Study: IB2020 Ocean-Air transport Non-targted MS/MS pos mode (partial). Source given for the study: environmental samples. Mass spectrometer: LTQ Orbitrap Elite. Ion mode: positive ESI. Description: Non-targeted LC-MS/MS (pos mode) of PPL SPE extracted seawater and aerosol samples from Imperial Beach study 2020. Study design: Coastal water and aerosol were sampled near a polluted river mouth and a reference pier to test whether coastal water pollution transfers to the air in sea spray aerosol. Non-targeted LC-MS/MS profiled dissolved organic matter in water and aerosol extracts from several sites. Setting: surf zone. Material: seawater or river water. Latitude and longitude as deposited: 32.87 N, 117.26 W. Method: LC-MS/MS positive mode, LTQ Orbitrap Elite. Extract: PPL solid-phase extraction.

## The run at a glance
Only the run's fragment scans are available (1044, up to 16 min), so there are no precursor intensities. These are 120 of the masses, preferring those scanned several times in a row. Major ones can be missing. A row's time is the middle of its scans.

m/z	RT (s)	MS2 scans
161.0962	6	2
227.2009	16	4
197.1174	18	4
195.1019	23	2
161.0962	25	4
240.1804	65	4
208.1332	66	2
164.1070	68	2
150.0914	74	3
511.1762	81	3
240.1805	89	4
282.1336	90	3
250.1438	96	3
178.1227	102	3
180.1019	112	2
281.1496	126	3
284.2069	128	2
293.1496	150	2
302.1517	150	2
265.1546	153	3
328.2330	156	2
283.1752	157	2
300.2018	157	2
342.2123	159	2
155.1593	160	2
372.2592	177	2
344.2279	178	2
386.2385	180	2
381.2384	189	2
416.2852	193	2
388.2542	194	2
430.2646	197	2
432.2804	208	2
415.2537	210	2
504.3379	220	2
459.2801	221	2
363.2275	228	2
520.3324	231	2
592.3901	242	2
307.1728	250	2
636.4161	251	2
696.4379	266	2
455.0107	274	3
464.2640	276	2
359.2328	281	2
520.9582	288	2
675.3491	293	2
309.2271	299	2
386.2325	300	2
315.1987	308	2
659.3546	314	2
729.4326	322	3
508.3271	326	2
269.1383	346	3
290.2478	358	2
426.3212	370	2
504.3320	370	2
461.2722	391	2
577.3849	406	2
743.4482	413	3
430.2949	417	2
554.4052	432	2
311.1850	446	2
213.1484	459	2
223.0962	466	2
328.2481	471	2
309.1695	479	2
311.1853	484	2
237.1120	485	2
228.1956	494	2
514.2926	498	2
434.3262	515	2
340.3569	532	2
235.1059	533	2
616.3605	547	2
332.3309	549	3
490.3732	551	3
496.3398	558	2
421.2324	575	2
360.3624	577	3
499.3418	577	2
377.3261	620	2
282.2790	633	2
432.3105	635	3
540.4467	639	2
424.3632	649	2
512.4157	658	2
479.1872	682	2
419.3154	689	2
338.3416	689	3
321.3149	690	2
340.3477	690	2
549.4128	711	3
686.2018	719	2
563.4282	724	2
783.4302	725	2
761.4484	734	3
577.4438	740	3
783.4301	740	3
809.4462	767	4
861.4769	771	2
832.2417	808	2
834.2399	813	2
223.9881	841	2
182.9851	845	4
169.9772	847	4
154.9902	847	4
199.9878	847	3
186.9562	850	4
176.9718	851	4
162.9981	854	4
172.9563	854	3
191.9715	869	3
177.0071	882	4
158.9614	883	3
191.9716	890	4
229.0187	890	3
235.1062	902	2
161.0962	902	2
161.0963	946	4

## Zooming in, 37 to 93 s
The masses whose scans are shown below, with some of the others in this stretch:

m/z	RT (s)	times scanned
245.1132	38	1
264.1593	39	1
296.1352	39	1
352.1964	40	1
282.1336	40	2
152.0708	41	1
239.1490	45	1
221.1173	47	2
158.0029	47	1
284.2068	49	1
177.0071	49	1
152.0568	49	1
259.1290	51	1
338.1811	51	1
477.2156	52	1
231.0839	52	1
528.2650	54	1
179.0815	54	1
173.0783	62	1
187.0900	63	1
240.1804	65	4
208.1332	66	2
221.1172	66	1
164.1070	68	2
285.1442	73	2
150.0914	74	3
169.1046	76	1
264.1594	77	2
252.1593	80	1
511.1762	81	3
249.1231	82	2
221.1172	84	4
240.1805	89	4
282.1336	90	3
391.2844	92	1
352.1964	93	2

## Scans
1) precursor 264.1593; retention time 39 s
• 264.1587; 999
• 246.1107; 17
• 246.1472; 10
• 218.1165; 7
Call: C15H22NO3+; most likely C15H21NO3 as [M+H]+. No structure assigned.
Assigned peaks: 218.1165: C13H16NO2+ (loss of C2H6O) | 246.1472: C15H20NO2+ (loss of H2O) | 264.1587: C15H22NO3+ precursor

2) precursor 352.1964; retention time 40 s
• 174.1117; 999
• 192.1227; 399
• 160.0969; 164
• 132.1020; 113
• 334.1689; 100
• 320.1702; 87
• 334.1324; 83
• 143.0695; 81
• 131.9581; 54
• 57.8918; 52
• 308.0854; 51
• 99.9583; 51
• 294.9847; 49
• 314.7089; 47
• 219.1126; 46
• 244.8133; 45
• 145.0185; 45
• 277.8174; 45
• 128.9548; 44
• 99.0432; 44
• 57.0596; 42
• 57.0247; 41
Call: Best ion formula, uncertain: C15H30NO8+. The call may need more than this one scan.
Assigned peaks: 99.0432: C5H7O2+ | 132.1020: C6H14NO2+ | 143.0695: C7H11O3+ | 160.0969: C7H14NO3+ | 174.1117: C8H16NO3+ | 192.1227: C8H18NO4+ | 320.1702: C14H26NO7+ (loss of CH4O)

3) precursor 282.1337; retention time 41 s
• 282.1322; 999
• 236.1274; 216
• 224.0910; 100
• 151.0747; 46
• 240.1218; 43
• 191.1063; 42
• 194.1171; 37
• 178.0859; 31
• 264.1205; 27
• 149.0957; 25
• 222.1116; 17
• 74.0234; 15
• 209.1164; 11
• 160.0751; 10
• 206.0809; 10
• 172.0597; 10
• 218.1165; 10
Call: C14H20NO5+; most likely C14H19NO5 as [M+H]+. No structure assigned. Class: Carboxylic acids and derivatives.
Assigned peaks: 74.0234: C2H4NO2+ | 149.0957: C10H13O+ | 151.0747: C9H11O2+ | 160.0751: C10H10NO+ | 172.0597: C7H10NO4+ | 178.0859: C10H12NO2+ | 191.1063: C12H15O2+ (loss of C2H5NO3) | 194.1171: C11H16NO2+ (loss of C3H4O3) | 206.0809: C11H12NO3+ (loss of C3H8O2) | 209.1164: C12H17O3+ (loss of C2H3NO2) | 218.1165: C13H16NO2+ (loss of CH2O2 + H2O) | 222.1116: C12H16NO3+ (loss of C2H4O2) | 224.0910: C11H14NO4+ (loss of C3H6O) | 236.1274: C13H18NO3+ (loss of CH2O2) | 240.1218: C12H18NO4+ (loss of C2H2O) | 282.1322: C14H20NO5+ precursor
Structure candidates for C14H19NO5 [M+H]+, most likely first: CC(=O)CC(C)NC(Cc1ccc(O)c(O)c1)C(=O)O: 0.19 | other: 0.81

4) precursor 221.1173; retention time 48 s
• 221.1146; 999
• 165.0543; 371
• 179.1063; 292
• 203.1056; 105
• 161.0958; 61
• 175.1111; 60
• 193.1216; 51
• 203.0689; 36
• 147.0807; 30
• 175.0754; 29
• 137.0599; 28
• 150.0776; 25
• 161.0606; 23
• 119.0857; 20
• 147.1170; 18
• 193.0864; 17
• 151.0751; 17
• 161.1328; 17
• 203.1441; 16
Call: Losses from the precursor: H2O to 203.1056, C2H2O to 179.1063, C4H8 to 165.0543, C2H4O2 to 161.0958. Formula candidates: C13H17O3+ 0.96. Under C13H17O3+: peaks explained: 203.1056 C13H15O2+, 193.1216 C12H17O2+, 179.1063 C11H15O2+, 175.1111 C12H15O+, 175.0754 C11H11O2+, 165.0543 C9H9O3+, 161.0958 C11H13O+, 151.0751 C9H11O2+, 147.1170 C11H15+, 147.0807 C10H11O+, 137.0599 C8H9O2+, 119.0857 C9H11+. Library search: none.

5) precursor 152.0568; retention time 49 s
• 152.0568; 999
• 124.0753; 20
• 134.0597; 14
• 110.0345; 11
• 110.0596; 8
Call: Best ion formula, uncertain: C5H6N5O+. The call may need more than this one scan.

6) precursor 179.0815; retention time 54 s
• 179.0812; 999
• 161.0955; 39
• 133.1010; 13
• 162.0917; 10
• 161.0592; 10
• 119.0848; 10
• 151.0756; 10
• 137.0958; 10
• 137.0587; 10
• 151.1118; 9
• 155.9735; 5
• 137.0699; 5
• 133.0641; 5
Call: Losses from the precursor: C2H2O to 137.0699. Small ions: 137.0699 C7H9N2O+. No formula scored well. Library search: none.

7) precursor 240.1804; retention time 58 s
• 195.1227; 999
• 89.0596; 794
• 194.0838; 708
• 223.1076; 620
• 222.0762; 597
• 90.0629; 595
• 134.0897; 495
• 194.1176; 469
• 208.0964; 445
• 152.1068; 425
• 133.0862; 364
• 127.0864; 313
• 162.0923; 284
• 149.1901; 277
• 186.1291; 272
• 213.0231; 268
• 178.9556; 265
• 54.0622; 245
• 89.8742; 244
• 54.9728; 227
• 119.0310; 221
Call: The ion is C10H26NO5+. This scan alone may not settle the call.

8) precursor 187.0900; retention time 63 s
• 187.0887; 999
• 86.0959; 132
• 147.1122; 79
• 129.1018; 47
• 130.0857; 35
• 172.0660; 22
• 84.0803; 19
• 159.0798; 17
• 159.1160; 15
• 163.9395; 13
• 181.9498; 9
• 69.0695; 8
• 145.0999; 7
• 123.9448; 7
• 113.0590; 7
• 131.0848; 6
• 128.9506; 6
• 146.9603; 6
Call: Best ion formula, uncertain: C8H15N2OS+.
Assigned peaks: 69.0695: C5H9+ | 84.0803: C5H10N+ | 86.0959: C5H12N+ | 129.1018: C6H13N2O+ (loss of C2H2S) | 187.0887: C8H15N2OS+ precursor

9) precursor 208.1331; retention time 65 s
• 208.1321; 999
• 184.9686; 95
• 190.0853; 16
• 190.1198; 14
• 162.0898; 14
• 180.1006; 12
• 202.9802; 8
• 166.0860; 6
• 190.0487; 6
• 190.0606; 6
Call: The ion is C12H18NO2+. Another ion of the same compound would help confirm this.

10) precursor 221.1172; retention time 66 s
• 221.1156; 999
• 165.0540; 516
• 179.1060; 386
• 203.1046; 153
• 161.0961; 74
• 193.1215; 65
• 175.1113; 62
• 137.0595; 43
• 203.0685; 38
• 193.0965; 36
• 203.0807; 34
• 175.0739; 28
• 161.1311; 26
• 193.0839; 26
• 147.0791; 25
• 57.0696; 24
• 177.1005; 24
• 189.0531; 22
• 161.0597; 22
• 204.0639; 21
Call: C13H17O3+; most likely C13H16O3 as [M+H]+. No structure assigned.
Assigned peaks: 57.0696: C4H9+ | 137.0595: C8H9O2+ (loss of C5H8O) | 147.0791: C10H11O+ (loss of C3H6O2) | 161.0597: C10H9O2+ (loss of C3H8O) | 161.0961: C11H13O+ (loss of C2H4O2) | 165.0540: C9H9O3+ (loss of C4H8) | 175.0739: C11H11O2+ (loss of C2H6O) | 175.1113: C12H15O+ (loss of CH2O2) | 179.1060: C11H15O2+ (loss of C2H2O) | 193.1215: C12H17O2+ (loss of CO) | 221.1156: C13H17O3+ precursor

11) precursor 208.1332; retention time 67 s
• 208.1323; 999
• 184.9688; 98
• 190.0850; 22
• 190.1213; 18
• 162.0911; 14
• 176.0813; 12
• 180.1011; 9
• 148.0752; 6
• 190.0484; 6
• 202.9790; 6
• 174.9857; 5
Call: The ion is C12H18NO2+. Another ion of the same compound would help confirm this.

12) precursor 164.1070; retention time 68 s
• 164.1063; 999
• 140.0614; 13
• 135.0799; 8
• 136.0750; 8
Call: C10H14NO+; most likely C10H13NO as [M+H]+. No structure assigned.
Assigned peaks: 135.0799: C9H11O+ (loss of CH3N) | 136.0750: C8H10NO+ (loss of C2H4) | 164.1063: C10H14NO+ precursor
Structure candidates for C10H13NO [M+H]+, most likely first: 7-methoxy-1,2,3,4-tetrahydroisoquinoline, COc1ccc2c(c1)CNCC2: 0.08 | 7-methyl-1,2,3,4-tetrahydroquinolin-8-ol, Cc1ccc2c(c1O)NCCC2: 0.06 | other: 0.86

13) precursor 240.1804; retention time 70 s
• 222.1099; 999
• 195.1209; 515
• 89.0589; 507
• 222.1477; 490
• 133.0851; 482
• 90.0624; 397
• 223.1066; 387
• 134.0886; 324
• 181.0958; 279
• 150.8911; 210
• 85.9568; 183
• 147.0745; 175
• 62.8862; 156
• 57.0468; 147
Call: The ion is C10H26NO5+. This scan alone may not settle the call.

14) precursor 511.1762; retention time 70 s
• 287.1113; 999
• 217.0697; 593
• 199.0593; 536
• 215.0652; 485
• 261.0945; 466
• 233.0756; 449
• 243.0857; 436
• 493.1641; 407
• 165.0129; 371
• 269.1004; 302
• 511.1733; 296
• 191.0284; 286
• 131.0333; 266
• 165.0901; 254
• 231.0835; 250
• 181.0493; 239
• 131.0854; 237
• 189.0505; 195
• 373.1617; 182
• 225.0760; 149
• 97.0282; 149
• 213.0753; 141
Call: Losses from the precursor: H2O to 493.1641. Small ions: 131.0854 C10H11+, 131.0333 C5H7O4+, 97.0282 C5H5O2+. No formula scored well. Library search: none.

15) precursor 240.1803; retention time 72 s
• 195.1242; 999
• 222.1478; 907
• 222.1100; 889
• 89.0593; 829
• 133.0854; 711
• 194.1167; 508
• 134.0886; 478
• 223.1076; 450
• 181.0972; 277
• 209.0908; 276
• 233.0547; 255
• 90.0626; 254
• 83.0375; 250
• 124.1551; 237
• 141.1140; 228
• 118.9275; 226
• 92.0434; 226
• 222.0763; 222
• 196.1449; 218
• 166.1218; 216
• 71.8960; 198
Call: The ion is C10H26NO5+. This scan alone may not settle the call.

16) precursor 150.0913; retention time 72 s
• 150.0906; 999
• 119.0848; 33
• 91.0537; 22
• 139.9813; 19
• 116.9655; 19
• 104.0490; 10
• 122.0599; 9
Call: The ion is C9H12NO+.

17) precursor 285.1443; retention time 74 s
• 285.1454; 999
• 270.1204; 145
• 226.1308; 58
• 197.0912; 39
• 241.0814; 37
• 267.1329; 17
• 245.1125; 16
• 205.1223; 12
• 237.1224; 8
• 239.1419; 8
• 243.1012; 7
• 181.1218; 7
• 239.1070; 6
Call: [M+H]+ of C13H20N2O5. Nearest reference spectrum Palythene, CC=CNC1=C(OC)C(=NCC(=O)O)CC(O)(CO)C1; the fit is partial, so an isomer is as likely. Alternative with the same formula: CCC=NC1=C(OC)C(=NCC(=O)O)CC(O)(CO)C1. Class: Organic acids and derivatives > Carboxylic acids and derivatives.
Assigned peaks: 197.0912: C9H13N2O3+ (loss of C4H8O2) | 226.1308: C11H18N2O3+• | 241.0814: C10H13N2O5+ (loss of C3H8) | 267.1329: C13H19N2O4+ (loss of H2O) | 270.1204: C12H18N2O5+• | 285.1454: C13H21N2O5+ precursor

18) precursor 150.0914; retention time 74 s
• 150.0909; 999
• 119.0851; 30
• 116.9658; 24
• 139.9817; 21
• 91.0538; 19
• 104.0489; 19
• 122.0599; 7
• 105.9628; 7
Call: The ion is C9H12NO+.

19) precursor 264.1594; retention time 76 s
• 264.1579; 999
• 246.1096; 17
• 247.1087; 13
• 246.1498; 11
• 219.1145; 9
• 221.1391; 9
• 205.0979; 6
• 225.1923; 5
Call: Best ion formula, uncertain: C15H22NO3+.

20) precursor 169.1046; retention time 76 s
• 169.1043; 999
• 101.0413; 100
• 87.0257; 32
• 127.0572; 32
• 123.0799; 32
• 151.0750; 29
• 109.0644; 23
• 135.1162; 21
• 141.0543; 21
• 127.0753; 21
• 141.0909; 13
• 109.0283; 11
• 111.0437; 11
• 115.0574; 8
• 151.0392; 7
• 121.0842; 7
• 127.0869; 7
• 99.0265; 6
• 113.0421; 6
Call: Best ion formula, uncertain: C10H17S+.
Assigned peaks: 87.0257: C4H7S+ (loss of C6H10) | 99.0265: C5H7S+ (loss of C5H10) | 101.0413: C5H9S+ (loss of C5H8) | 113.0421: C6H9S+ (loss of C4H8) | 115.0574: C6H11S+ (loss of C4H6) | 127.0572: C7H11S+ (loss of C3H6) | 135.1162: C10H15+ (loss of H2S) | 169.1043: C10H17S+ precursor

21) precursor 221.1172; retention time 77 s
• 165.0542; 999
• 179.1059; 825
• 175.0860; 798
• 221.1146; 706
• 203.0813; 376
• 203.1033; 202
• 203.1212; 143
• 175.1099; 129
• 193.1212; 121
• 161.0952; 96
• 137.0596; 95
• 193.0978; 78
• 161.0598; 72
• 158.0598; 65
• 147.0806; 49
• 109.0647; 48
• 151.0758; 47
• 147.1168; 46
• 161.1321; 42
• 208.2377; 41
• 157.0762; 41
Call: Best ion formula, uncertain: C13H17O3+.
Assigned peaks: 109.0647: C7H9O+ | 137.0596: C8H9O2+ (loss of C5H8O) | 147.0806: C10H11O+ (loss of C3H6O2) | 147.1168: C11H15+ (loss of C2H2O3) | 151.0758: C9H11O2+ (loss of C4H6O) | 161.0598: C10H9O2+ (loss of C3H8O) | 161.0952: C11H13O+ (loss of C2H4O2) | 165.0542: C9H9O3+ (loss of C4H8) | 179.1059: C11H15O2+ (loss of C2H2O) | 193.1212: C12H17O2+ (loss of CO) | 221.1146: C13H17O3+ precursor

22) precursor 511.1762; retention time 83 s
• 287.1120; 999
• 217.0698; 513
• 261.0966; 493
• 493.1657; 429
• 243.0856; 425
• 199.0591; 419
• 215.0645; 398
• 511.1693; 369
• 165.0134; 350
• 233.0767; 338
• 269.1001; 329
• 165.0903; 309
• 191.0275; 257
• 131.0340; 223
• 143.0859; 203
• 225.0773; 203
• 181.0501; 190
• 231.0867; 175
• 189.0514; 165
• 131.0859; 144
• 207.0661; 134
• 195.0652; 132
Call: Formula only (level 4): ion C19H22F3N10O4+; adduct uncertain.
Assigned peaks: 165.0903: C10H13O2+ | 225.0773: C9H10FN4O2+ | 493.1657: C19H20F3N10O3+ (loss of H2O) | 511.1693: C19H22F3N10O4+ precursor

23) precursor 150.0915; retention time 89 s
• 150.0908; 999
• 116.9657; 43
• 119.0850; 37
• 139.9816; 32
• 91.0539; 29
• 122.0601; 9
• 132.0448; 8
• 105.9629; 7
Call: The ion is C9H12NO+.

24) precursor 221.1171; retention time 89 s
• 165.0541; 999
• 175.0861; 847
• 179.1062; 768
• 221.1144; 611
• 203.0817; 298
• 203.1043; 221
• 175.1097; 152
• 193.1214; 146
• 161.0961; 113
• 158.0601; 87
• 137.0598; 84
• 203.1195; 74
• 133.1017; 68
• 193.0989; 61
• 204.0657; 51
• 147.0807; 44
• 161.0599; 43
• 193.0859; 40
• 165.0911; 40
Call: Best ion formula, uncertain: C13H17O3+.
Assigned peaks: 137.0598: C8H9O2+ (loss of C5H8O) | 147.0807: C10H11O+ (loss of C3H6O2) | 161.0599: C10H9O2+ (loss of C3H8O) | 161.0961: C11H13O+ (loss of C2H4O2) | 165.0541: C9H9O3+ (loss of C4H8) | 165.0911: C10H13O2+ (loss of C3H4O) | 179.1062: C11H15O2+ (loss of C2H2O) | 193.0859: C11H13O3+ (loss of C2H4) | 193.1214: C12H17O2+ (loss of CO) | 221.1144: C13H17O3+ precursor

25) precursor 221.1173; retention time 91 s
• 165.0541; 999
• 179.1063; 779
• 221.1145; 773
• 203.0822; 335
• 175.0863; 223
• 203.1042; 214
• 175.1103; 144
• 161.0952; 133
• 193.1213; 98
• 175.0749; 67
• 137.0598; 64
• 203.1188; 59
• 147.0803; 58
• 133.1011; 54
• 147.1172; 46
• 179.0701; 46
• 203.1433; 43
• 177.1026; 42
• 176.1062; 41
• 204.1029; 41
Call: C13H17O3+; most likely C13H16O3 as [M+H]+. No structure assigned.
Assigned peaks: 133.1011: C10H13+ (loss of C3H4O3) | 137.0598: C8H9O2+ (loss of C5H8O) | 147.0803: C10H11O+ (loss of C3H6O2) | 161.0952: C11H13O+ (loss of C2H4O2) | 165.0541: C9H9O3+ (loss of C4H8) | 175.0749: C11H11O2+ (loss of C2H6O) | 175.1103: C12H15O+ (loss of CH2O2) | 179.0701: C10H11O3+ (loss of C3H6) | 179.1063: C11H15O2+ (loss of C2H2O) | 193.1213: C12H17O2+ (loss of CO) | 221.1145: C13H17O3+ precursor

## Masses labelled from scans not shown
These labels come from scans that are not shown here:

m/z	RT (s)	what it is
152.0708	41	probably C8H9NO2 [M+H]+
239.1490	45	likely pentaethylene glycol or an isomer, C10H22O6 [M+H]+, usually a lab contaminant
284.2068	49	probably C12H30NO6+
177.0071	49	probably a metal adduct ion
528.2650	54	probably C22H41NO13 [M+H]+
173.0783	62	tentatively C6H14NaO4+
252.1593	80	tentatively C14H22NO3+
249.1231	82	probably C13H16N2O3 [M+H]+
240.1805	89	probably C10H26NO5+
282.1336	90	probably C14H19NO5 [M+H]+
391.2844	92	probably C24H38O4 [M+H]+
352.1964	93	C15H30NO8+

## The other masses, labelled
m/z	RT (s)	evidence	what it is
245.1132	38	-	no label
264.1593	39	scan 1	probably C15H21NO3 [M+H]+
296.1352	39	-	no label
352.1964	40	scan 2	tentatively C15H30NO8+
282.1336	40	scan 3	probably C14H19NO5 [M+H]+
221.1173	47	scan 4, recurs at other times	no label (perhaps background, or a peak's tail)
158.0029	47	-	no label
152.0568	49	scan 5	tentatively C5H6N5O+
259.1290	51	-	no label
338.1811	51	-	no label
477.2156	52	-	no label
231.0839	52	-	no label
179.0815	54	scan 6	no label
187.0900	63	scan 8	tentatively C8H15N2OS+
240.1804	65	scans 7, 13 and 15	probably C10H26NO5+
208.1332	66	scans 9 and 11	probably C12H18NO2+
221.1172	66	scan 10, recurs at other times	probably C13H16O3 [M+H]+ (perhaps background, or a peak's tail)
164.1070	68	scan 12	probably C10H13NO [M+H]+
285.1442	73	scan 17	tentatively Palythene or an isomer, C13H20N2O5 [M+H]+
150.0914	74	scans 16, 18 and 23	probably C9H12NO+
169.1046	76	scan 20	tentatively C10H17S+
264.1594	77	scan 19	tentatively C15H22NO3+
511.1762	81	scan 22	C19H22F3N10O4+
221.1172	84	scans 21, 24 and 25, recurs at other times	probably C13H16O3 [M+H]+ (perhaps background, or a peak's tail)